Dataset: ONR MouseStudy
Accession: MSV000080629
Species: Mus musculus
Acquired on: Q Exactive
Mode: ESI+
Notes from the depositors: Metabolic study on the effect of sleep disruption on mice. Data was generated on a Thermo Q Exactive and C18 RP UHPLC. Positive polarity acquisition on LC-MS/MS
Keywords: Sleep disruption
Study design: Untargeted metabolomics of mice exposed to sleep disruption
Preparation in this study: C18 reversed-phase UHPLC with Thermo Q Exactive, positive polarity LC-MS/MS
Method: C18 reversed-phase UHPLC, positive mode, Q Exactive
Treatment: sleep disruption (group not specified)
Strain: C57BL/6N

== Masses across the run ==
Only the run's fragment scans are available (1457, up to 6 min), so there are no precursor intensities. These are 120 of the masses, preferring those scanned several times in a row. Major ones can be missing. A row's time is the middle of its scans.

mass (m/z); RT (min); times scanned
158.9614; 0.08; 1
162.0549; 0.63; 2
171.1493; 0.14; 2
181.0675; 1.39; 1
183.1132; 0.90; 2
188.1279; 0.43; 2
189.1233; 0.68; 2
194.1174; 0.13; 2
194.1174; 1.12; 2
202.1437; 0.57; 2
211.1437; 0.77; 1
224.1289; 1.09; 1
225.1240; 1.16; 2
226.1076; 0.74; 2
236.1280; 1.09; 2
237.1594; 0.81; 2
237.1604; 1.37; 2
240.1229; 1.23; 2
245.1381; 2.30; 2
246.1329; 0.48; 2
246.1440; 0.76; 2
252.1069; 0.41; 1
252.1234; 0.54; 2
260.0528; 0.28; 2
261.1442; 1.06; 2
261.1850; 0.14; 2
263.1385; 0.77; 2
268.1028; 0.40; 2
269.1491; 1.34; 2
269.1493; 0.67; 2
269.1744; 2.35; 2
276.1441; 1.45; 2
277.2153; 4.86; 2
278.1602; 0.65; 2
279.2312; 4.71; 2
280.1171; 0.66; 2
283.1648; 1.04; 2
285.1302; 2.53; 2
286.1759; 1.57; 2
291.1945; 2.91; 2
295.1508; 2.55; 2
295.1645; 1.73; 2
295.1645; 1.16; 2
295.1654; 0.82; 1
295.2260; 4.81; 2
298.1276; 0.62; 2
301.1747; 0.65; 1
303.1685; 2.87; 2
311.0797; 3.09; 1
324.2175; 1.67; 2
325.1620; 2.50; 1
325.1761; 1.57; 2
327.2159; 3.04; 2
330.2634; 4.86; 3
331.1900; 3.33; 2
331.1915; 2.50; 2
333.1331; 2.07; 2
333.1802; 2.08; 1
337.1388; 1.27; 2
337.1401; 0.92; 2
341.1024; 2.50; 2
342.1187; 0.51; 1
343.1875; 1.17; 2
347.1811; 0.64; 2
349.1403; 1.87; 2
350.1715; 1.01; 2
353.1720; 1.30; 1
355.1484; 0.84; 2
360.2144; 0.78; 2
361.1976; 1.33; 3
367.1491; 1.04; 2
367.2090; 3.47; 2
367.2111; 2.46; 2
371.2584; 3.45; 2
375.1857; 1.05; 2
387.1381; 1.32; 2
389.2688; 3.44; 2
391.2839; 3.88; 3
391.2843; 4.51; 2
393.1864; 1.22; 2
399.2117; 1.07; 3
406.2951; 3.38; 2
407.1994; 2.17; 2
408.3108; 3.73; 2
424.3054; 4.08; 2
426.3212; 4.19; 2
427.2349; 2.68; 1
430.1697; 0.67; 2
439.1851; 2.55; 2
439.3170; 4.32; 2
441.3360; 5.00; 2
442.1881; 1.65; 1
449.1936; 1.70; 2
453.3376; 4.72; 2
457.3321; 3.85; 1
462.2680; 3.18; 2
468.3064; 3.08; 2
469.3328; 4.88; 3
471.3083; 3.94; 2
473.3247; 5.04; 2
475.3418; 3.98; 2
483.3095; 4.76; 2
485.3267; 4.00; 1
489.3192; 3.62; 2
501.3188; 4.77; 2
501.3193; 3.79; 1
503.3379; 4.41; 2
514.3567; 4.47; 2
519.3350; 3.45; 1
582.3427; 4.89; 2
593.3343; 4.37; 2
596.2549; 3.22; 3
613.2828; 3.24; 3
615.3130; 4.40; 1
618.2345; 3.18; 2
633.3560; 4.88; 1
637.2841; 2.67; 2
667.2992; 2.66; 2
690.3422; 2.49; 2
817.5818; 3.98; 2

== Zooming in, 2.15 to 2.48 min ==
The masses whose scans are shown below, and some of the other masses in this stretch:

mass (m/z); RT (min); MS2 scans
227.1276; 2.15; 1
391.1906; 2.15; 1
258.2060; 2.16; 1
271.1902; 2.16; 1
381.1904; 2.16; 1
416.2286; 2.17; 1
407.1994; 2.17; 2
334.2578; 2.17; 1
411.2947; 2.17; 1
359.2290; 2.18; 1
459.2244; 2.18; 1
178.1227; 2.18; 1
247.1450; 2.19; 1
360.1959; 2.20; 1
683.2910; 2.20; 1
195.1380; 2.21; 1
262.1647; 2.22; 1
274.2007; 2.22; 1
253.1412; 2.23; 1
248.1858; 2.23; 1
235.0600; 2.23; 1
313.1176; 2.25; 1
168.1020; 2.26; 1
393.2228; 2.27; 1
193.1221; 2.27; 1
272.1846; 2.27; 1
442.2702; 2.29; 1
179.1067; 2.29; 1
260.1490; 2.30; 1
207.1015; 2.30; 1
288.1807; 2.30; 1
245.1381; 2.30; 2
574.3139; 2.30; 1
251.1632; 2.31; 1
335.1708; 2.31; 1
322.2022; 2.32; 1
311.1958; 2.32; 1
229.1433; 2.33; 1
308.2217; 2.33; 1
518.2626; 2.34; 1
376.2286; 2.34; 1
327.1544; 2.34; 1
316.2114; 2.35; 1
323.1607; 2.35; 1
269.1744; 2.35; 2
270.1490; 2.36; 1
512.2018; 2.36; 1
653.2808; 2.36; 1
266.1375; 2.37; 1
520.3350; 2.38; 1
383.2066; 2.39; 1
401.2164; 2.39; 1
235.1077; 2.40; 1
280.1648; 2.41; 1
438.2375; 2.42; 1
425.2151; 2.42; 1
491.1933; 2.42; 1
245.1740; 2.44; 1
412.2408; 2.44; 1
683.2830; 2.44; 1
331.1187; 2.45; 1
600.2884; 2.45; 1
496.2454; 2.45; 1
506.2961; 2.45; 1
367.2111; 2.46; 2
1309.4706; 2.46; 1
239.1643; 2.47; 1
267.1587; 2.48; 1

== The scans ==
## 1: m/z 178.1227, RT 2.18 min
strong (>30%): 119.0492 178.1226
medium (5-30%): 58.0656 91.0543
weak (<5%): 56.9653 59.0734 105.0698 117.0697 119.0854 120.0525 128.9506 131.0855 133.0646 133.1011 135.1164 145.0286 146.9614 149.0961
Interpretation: The ion is C11H16NO+. Confidence 1.00.
Assigned peaks: m/z 58.0656 C3H8N+; m/z 91.0543 C7H7+; m/z 119.0492 C8H7O+; m/z 135.1164 C10H15+; m/z 178.1226 C11H16NO+ precursor
Ranked candidates for C11H16NO [M]+: (3-formylphenyl)methyl-trimethylazanium, C[N+](C)(C)Cc1cccc(C=O)c1, p=0.34; (2-formylphenyl)methyl-trimethylazanium, C[N+](C)(C)Cc1ccccc1C=O, p=0.27; trimethyl(phenacyl)azanium, C[N+](C)(C)CC(=O)c1ccccc1, p=0.16; (4-formylphenyl)methyl-trimethylazanium, C[N+](C)(C)Cc1ccc(C=O)cc1, p=0.04; something else, p=0.19

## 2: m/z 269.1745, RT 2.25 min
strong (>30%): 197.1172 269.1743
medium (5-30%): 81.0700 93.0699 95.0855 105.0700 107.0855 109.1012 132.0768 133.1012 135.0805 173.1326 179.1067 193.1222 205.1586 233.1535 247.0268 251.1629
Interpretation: Level 4: C15H25O4+.
Assigned peaks: m/z 81.0700 C6H9+; m/z 93.0699 C7H9+; m/z 95.0855 C7H11+; m/z 105.0700 C8H9+; m/z 107.0855 C8H11+; m/z 109.1012 C8H13+; m/z 135.0805 C9H11O+; m/z 173.1326 C13H17+; m/z 179.1067 C11H15O2+; m/z 193.1222 C12H17O2+; m/z 197.1172 C11H17O3+; m/z 205.1586 C14H21O+; m/z 233.1535 C15H21O2+; m/z 251.1629 C15H23O3+; m/z 269.1743 C15H25O4+ precursor

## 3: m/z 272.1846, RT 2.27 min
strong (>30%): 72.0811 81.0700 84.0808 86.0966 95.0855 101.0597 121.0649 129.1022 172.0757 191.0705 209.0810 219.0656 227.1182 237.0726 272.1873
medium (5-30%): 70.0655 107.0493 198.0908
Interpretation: Tentative composition C14H26NO4+. A better scan would help confirm this. Confidence 0.88.
Assigned peaks: m/z 70.0655 C4H8N+; m/z 72.0811 C4H10N+; m/z 81.0700 C6H9+; m/z 84.0808 C5H10N+; m/z 86.0966 C5H12N+; m/z 95.0855 C7H11+; m/z 101.0597 C5H9O2+; m/z 107.0493 C7H7O+; m/z 121.0649 C8H9O+; m/z 272.1873 C14H26NO4+ precursor

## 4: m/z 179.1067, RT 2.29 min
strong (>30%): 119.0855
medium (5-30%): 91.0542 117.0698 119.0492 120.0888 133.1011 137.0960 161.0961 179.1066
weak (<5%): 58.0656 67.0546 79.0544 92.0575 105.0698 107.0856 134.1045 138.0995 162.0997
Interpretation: C11H15O2+; most likely C11H14O2 as [M+H]+. No structure assigned. Confidence 0.78.
Assigned peaks: m/z 91.0542 C7H7+; m/z 105.0698 C8H9+; m/z 117.0698 C9H9+; m/z 119.0492 C8H7O+; m/z 119.0855 C9H11+; m/z 137.0960 C9H13O+; m/z 161.0961 C11H13O+; m/z 179.1066 C11H15O2+ precursor

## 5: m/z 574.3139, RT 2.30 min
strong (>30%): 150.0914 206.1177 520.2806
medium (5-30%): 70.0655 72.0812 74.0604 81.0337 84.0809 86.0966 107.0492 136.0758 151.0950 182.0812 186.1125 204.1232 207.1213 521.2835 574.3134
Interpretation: Neutral losses: 3 H2O to 520.2806. Small ions: 86.0966 C5H12N+, 84.0809 C5H10N+, 74.0604 C3H8NO+, 72.0812 C4H10N+, 70.0655 C4H8N+. Possible markers: 70.0655 (proline immonium). Ranked ion formulas (unconfirmed): C35H44NO6+, score 0.09.

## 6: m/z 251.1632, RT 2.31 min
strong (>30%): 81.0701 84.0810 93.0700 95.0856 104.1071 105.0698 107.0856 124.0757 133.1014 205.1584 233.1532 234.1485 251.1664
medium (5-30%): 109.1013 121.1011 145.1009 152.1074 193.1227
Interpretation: Neutral losses: H2O to 233.1532, CH2O2 to 205.1584. Small ions: 145.1009 C11H13+, 109.1013 C8H13+, 107.0856 C8H11+, 105.0698 C8H9+, 104.1071 C5H14NO+, 95.0856 C7H11+, 93.0700 C7H9+, 84.0810 C5H10N+, 81.0701 C6H9+. Possible markers: 104.1071 (choline), 84.0810 (lysine or pipecolate immonium).

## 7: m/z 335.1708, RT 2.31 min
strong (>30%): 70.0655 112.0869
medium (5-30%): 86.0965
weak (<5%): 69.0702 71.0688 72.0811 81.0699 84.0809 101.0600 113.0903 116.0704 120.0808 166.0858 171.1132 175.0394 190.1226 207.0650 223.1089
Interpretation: Tentative composition C16H23N4O4+. Confidence 0.66.
Assigned peaks: m/z 70.0655 C4H8N+; m/z 84.0809 C5H10N+; m/z 86.0965 C5H12N+; m/z 112.0869 C5H10N3+; m/z 120.0808 C8H10N+

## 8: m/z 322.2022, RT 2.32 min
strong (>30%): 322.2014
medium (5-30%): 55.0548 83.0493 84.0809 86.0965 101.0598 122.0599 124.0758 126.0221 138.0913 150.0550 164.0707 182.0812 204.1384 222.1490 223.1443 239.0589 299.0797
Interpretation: The ion is C18H28NO4+. Confidence 0.98.
Assigned peaks: m/z 55.0548 C4H7+; m/z 83.0493 C5H7O+; m/z 84.0809 C5H10N+; m/z 86.0965 C5H12N+; m/z 101.0598 C5H9O2+; m/z 122.0599 C7H8NO+; m/z 124.0758 C7H10NO+; m/z 138.0913 C8H12NO+; m/z 150.0550 C8H8NO2+; m/z 164.0707 C9H10NO2+; m/z 182.0812 C9H12NO3+; m/z 204.1384 C13H18NO+; m/z 222.1490 C13H20NO2+; m/z 322.2014 C18H28NO4+ precursor

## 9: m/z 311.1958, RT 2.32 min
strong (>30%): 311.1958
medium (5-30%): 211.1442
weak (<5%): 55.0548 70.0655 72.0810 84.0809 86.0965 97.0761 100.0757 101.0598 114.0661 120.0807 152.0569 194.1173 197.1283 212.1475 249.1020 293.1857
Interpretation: Tentative composition C16H27N2O4+. This spectrum alone may not be enough to confirm it. Confidence 0.63.
Assigned peaks: m/z 55.0548 C4H7+; m/z 70.0655 C4H8N+; m/z 72.0810 C4H10N+; m/z 84.0809 C5H10N+; m/z 86.0965 C5H12N+; m/z 97.0761 C5H9N2+; m/z 100.0757 C5H10NO+; m/z 101.0598 C5H9O2+; m/z 120.0807 C8H10N+; m/z 194.1173 C11H16NO2+; m/z 197.1283 C10H17N2O2+; m/z 211.1442 C11H19N2O2+; m/z 293.1857 C16H25N2O3+; m/z 311.1958 C16H27N2O4+ precursor

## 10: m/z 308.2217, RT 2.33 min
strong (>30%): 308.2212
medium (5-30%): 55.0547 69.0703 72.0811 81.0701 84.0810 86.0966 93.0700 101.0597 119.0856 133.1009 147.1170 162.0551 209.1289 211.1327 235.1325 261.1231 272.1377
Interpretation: The ion is C18H30NO3+. Confidence 0.98.
Assigned peaks: m/z 55.0547 C4H7+; m/z 69.0703 C5H9+; m/z 72.0811 C4H10N+; m/z 81.0701 C6H9+; m/z 84.0810 C5H10N+; m/z 86.0966 C5H12N+; m/z 93.0700 C7H9+; m/z 101.0597 C5H9O2+; m/z 119.0856 C9H11+; m/z 147.1170 C11H15+; m/z 162.0551 C9H8NO2+; m/z 211.1327 C12H19O3+; m/z 235.1325 C14H19O3+; m/z 308.2212 C18H30NO3+ precursor

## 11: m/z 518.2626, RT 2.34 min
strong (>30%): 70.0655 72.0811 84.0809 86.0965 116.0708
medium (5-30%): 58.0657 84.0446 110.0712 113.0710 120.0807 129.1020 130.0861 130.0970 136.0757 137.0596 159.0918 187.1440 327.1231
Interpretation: Small ions: 159.0918 C10H11N2+, 130.0970 C5H12N3O+, 120.0807 C8H10N+, 116.0708 C5H10NO2+, 113.0710 C5H9N2O+, 86.0965 C5H12N+, 84.0809 C5H10N+, 84.0446 C4H6NO+, 72.0811 C4H10N+, 70.0655 C4H8N+, 58.0657 C3H8N+. Possible markers: 159.0918 (tryptophan immonium), 120.0807 (phenylalanine immonium), 86.0965 (leucine or isoleucine immonium). Ranked ion formulas (unconfirmed): C30H36N3O5+, score 0.10.

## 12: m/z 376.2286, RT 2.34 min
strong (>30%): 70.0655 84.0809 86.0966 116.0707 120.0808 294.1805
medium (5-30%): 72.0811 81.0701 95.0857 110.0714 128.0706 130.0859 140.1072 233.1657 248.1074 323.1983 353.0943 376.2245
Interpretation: Small ions: 120.0808 C8H10N+, 116.0707 C5H10NO2+, 95.0857 C7H11+, 86.0966 C5H12N+, 84.0809 C5H10N+, 81.0701 C6H9+, 72.0811 C4H10N+, 70.0655 C4H8N+. Possible markers: 120.0808 (phenylalanine immonium), 86.0966 (leucine or isoleucine immonium), 84.0809 (lysine or pipecolate immonium). Ranked ion formulas (unconfirmed): C25H30NO2+, score 0.08.

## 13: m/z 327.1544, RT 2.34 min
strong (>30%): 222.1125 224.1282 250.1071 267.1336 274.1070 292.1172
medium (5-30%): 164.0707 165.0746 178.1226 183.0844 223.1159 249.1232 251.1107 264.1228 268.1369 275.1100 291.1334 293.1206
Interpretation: Tentative composition C18H24NaO4+. Another ion of the same compound would help confirm this. Some main peaks are unassigned, so the spectrum may be mixed.

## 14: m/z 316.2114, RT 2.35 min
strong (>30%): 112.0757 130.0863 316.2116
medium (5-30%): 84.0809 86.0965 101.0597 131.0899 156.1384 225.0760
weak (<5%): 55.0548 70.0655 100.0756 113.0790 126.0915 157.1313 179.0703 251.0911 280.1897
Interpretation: Tentative composition C16H30NO5+. Confidence 0.82.
Assigned peaks: m/z 84.0809 C5H10N+; m/z 86.0965 C5H12N+; m/z 101.0597 C5H9O2+; m/z 112.0757 C6H10NO+; m/z 130.0863 C6H12NO2+; m/z 156.1384 C9H18NO+; m/z 316.2116 C16H30NO5+ precursor

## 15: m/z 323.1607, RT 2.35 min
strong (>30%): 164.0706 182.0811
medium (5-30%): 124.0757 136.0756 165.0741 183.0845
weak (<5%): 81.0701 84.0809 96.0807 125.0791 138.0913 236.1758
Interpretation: Tentative composition C16H23N2O5+. Confidence 0.51.
Assigned peaks: m/z 124.0757 C7H10NO+; m/z 136.0756 C8H10NO+; m/z 164.0706 C9H10NO2+; m/z 182.0811 C9H12NO3+

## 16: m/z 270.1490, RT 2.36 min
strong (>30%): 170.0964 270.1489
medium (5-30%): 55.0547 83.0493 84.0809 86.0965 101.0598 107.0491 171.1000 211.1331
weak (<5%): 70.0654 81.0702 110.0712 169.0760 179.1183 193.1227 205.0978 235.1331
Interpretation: Tentative composition C17H20NO2+. Confidence 0.56.
Assigned peaks: m/z 55.0547 C4H7+; m/z 70.0654 C4H8N+; m/z 81.0702 C6H9+; m/z 83.0493 C5H7O+; m/z 84.0809 C5H10N+; m/z 86.0965 C5H12N+; m/z 101.0598 C5H9O2+; m/z 107.0491 C7H7O+; m/z 170.0964 C12H12N+; m/z 193.1227 C12H17O2+; m/z 270.1489 C17H20NO2+ precursor
Ranked candidates for C17H20NO2 [M]+: O=C(O)CCCC[n+]1ccc(Cc2ccccc2)cc1 (in silico), p=0.06; O=C(O)CCCC[n+]1cccc(Cc2ccccc2)c1 (in silico), p=0.06; something else, p=0.88

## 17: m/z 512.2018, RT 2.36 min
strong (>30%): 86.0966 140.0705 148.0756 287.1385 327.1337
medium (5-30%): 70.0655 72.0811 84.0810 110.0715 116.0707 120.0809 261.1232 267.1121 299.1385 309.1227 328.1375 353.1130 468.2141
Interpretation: Tentative composition C26H30N3O8+. A better scan would help confirm this. Confidence 0.74.
Assigned peaks: m/z 70.0655 C4H8N+; m/z 72.0811 C4H10N+; m/z 84.0810 C5H10N+; m/z 86.0966 C5H12N+; m/z 110.0715 C5H8N3+; m/z 116.0707 C5H10NO2+; m/z 120.0809 C8H10N+; m/z 140.0705 C7H10NO2+; m/z 148.0756 C9H10NO+; m/z 261.1232 C14H17N2O3+; m/z 267.1121 C16H15N2O2+; m/z 287.1385 C16H19N2O3+; m/z 299.1385 C17H19N2O3+; m/z 309.1227 C18H17N2O3+; m/z 327.1337 C18H19N2O4+; m/z 353.1130 C19H17N2O5+; m/z 468.2141 C25H30N3O6+

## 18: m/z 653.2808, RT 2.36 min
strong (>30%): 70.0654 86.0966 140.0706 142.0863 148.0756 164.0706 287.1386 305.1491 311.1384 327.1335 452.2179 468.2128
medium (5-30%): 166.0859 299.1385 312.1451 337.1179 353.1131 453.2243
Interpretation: Small ions: 86.0966 C5H12N+, 70.0654 C4H8N+. Possible markers: 86.0966 (leucine or isoleucine immonium), 70.0654 (proline immonium).

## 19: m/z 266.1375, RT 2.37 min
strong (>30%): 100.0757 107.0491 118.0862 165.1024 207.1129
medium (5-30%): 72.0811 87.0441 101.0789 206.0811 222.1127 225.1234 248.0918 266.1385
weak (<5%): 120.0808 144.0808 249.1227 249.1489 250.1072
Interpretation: The ion is C14H20NO4+. A better scan would help confirm this. Confidence 0.97.
Assigned peaks: m/z 72.0811 C4H10N+; m/z 87.0441 C4H7O2+; m/z 100.0757 C5H10NO+; m/z 107.0491 C7H7O+; m/z 118.0862 C5H12NO2+; m/z 206.0811 C11H12NO3+; m/z 222.1127 C12H16NO3+; m/z 266.1385 C14H20NO4+ precursor

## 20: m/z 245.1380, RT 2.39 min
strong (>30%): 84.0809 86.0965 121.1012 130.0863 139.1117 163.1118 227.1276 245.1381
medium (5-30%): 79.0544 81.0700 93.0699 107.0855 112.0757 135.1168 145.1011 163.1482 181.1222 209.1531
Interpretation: Neutral losses: H2O to 227.1276, CH2O2 + H2O to 181.1222. Small ions: 135.1168 C10H15+, 107.0855 C8H11+, 93.0699 C7H9+, 86.0965 C5H12N+, 84.0809 C5H10N+, 81.0700 C6H9+, 79.0544 C6H7+. Possible markers: 86.0965 (leucine or isoleucine immonium), 84.0809 (lysine or pipecolate immonium).

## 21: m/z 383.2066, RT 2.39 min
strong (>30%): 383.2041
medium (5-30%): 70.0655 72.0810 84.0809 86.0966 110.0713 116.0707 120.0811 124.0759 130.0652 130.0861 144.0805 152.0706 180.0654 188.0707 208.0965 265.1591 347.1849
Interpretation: Neutral losses: 2 H2O to 347.1849. Small ions: 144.0805 C10H10N+, 130.0652 C9H8N+, 120.0811 C8H10N+, 116.0707 C5H10NO2+, 86.0966 C5H12N+, 84.0809 C5H10N+, 72.0810 C4H10N+, 70.0655 C4H8N+. Possible markers: 130.0652 (indole methylene), 120.0811 (phenylalanine immonium), 86.0966 (leucine or isoleucine immonium). Ranked ion formulas (unconfirmed): C21H27N4O3+, score 0.35.

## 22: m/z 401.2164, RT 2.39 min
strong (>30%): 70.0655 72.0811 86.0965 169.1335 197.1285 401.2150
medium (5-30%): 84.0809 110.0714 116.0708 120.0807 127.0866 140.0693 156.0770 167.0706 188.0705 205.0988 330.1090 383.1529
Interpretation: Small ions: 120.0807 C8H10N+, 116.0708 C5H10NO2+, 86.0965 C5H12N+, 84.0809 C5H10N+, 72.0811 C4H10N+, 70.0655 C4H8N+. Possible markers: 86.0965 (leucine or isoleucine immonium), 84.0809 (lysine or pipecolate immonium), 70.0655 (proline immonium).

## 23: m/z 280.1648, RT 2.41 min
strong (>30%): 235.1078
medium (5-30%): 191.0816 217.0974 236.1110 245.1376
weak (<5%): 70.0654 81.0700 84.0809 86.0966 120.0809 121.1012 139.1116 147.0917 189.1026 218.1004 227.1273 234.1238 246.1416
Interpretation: Tentative composition C14H22N3O3+. Confidence 0.66.
Assigned peaks: m/z 191.0816 C10H11N2O2+; m/z 217.0974 C12H13N2O2+; m/z 235.1078 C12H15N2O3+

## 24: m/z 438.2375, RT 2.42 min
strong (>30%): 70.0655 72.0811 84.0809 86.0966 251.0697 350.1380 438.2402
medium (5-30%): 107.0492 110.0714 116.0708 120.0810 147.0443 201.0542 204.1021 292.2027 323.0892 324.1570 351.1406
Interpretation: C25H32N3O4+; most likely C25H31N3O4 as [M+H]+. No structure assigned. A better scan would help confirm this. Confidence 0.90.
Assigned peaks: m/z 70.0655 C4H8N+; m/z 72.0811 C4H10N+; m/z 84.0809 C5H10N+; m/z 86.0966 C5H12N+; m/z 107.0492 C7H7O+; m/z 110.0714 C5H8N3+; m/z 116.0708 C5H10NO2+; m/z 120.0810 C8H10N+; m/z 147.0443 C9H7O2+; m/z 201.0542 C12H9O3+; m/z 204.1021 C12H14NO2+; m/z 251.0697 C16H11O3+; m/z 292.2027 C16H26N3O2+; m/z 350.1380 C21H20NO4+; m/z 438.2402 C25H32N3O4+ precursor
Ranked candidates for C25H31N3O4 [M+H]+: Lunarine, O=C1CCC23C=CC(=O)NCCCCNCCCNC(=O)C=Cc4ccc(c2c4)OC3C1, p=0.17; Dicoumaroyl Spermidine, O=C(C=Cc1ccc(O)cc1)NCCCCNCCCNC(=O)C=Cc1ccc(O)cc1, p=0.13; O=C1CCC23C=CC(=O)NCCCNCCCCNC(=O)C=Cc4ccc(c2c4)OC3C1, p=0.03; something else, p=0.67

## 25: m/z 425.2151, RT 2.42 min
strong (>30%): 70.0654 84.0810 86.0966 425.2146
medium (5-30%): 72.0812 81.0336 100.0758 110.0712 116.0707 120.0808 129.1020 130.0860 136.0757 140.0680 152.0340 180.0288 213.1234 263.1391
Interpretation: Small ions: 120.0808 C8H10N+, 116.0707 C5H10NO2+, 86.0966 C5H12N+, 84.0810 C5H10N+, 72.0812 C4H10N+, 70.0654 C4H8N+. Possible markers: 120.0808 (phenylalanine immonium), 86.0966 (leucine or isoleucine immonium), 84.0810 (lysine or pipecolate immonium).

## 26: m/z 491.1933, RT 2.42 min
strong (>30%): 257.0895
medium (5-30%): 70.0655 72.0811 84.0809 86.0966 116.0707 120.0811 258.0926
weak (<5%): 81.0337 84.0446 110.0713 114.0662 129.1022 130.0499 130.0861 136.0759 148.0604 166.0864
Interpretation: Tentative composition C24H28N4NaO6+. Confidence 0.66.
Assigned peaks: m/z 70.0655 C4H8N+; m/z 72.0811 C4H10N+; m/z 84.0809 C5H10N+; m/z 86.0966 C5H12N+; m/z 110.0713 C5H8N3+; m/z 116.0707 C5H10NO2+; m/z 120.0811 C8H10N+; m/z 130.0861 C6H12NO2+; m/z 136.0759 C8H10NO+

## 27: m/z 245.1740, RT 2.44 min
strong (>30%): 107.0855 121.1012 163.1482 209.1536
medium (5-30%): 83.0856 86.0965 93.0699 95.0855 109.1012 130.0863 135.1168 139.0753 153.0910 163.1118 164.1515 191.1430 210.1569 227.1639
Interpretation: Neutral losses: H2O to 227.1639, 2 H2O to 209.1536, 3 H2O to 191.1430. Small ions: 109.1012 C8H13+, 95.0855 C7H11+, 86.0965 C5H12N+, 83.0856 C6H11+. Possible markers: 86.0965 (leucine or isoleucine immonium).

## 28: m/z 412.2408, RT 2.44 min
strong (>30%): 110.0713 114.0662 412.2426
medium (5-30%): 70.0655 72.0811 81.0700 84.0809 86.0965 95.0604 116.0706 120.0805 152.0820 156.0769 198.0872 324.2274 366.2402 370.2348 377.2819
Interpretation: Small ions: 120.0805 C8H10N+, 116.0706 C5H10NO2+, 95.0604 C5H7N2+, 86.0965 C5H12N+, 84.0809 C5H10N+, 81.0700 C6H9+, 72.0811 C4H10N+, 70.0655 C4H8N+. Possible markers: 120.0805 (phenylalanine immonium), 86.0965 (leucine or isoleucine immonium), 84.0809 (lysine or pipecolate immonium).

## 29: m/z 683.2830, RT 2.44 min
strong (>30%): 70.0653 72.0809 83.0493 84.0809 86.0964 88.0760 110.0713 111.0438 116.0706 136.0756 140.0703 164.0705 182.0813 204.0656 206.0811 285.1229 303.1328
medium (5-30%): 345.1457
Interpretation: Small ions: 116.0706 C5H10NO2+, 88.0760 C4H10NO+, 86.0964 C5H12N+, 84.0809 C5H10N+, 72.0809 C4H10N+, 70.0653 C4H8N+. Possible markers: 86.0964 (leucine or isoleucine immonium), 84.0809 (lysine or pipecolate immonium), 70.0653 (proline immonium).

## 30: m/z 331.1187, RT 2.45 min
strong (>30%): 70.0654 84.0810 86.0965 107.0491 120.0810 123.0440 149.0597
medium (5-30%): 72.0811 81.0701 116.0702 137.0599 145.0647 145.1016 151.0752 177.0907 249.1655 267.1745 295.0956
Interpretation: Small ions: 145.1016 C11H13+, 120.0810 C8H10N+, 116.0702 C5H10NO2+, 86.0965 C5H12N+, 84.0810 C5H10N+, 81.0701 C6H9+, 72.0811 C4H10N+, 70.0654 C4H8N+. Possible markers: 120.0810 (phenylalanine immonium), 86.0965 (leucine or isoleucine immonium), 84.0810 (lysine or pipecolate immonium). Ranked ion formulas (unconfirmed): C19H15N4O2+, score 0.19.

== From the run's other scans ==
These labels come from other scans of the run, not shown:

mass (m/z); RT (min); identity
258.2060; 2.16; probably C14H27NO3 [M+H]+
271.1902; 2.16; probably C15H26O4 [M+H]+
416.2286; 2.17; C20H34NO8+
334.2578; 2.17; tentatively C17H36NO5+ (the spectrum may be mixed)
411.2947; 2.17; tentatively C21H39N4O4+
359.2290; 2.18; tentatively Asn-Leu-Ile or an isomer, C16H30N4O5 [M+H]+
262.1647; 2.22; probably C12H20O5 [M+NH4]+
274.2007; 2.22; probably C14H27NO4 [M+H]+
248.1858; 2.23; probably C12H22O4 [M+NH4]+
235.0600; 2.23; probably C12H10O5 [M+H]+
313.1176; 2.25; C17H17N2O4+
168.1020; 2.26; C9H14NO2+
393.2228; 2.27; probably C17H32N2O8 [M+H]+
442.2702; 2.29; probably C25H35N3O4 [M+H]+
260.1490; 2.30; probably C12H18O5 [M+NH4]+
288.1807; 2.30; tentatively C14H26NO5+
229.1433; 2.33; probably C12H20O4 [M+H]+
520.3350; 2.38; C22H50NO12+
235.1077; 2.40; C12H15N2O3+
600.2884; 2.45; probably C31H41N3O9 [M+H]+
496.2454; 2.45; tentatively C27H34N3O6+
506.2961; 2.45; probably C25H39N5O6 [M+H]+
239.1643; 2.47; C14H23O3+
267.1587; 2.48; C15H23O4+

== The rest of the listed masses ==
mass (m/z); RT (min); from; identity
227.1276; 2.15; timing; probably [M+H-H2O]+ of the molecule that gives 262.1647 (C12H20O5)
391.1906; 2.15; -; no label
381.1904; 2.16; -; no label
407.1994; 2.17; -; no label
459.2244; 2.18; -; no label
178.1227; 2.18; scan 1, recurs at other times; C11H16NO+ (perhaps background, or a peak's tail)
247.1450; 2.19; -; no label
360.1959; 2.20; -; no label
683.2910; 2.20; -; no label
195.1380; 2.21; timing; probably [M+H-2H2O]+ of the molecule that gives 248.1858 (C12H22O4)
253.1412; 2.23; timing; probably [M+Na]+ of the molecule that gives 248.1858 (C12H22O4)
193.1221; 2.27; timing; probably [M+H-2H2O]+ of the molecule that gives 229.1433 (C12H20O4)
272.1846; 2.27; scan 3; tentatively C14H26NO4+
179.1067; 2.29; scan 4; probably C11H14O2 [M+H]+
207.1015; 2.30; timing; probably [M+H-2H2O]+ of the molecule that gives 260.1490 (C12H18O5)
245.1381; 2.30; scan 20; no label
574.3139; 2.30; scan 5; no label
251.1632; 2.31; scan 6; no label
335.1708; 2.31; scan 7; tentatively C16H23N4O4+
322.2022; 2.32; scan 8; C18H28NO4+
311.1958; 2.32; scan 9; tentatively C16H27N2O4+
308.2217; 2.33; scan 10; C18H30NO3+
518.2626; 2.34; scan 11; no label
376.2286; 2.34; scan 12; no label
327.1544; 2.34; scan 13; tentatively C18H24NaO4+ (the spectrum may be mixed)
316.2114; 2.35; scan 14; tentatively C16H30NO5+
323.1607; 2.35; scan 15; tentatively C16H23N2O5+
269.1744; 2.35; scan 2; C15H25O4+
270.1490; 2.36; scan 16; tentatively C17H20NO2+
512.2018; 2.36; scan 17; tentatively C26H30N3O8+
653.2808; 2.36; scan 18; no label
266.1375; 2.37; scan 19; probably C14H20NO4+
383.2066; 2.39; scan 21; no label
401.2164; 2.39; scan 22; no label
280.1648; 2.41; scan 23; tentatively C14H22N3O3+
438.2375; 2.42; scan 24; probably C25H31N3O4 [M+H]+
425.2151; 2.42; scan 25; no label
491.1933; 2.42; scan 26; tentatively C24H28N4NaO6+
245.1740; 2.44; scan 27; no label
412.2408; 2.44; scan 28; no label
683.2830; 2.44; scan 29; no label
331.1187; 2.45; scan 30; no label
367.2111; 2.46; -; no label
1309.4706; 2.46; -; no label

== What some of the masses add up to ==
- At 2.22 min, 2 masses probably come from one molecule, C12H20O5: 262.1647 [M+NH4]+ and 227.1276 [M+H-H2O]+.
- At 2.23 min, 3 masses probably come from one molecule, C12H22O4: 248.1858 [M+NH4]+, 253.1412 [M+Na]+ and 195.1380 [M+H-2H2O]+.
- At 2.30 min, 2 masses probably come from one molecule, C12H18O5: 260.1490 [M+NH4]+ and 207.1015 [M+H-2H2O]+.
- At 2.33 min, 2 masses probably come from one molecule, C12H20O4: 229.1433 [M+H]+ and 193.1221 [M+H-2H2O]+.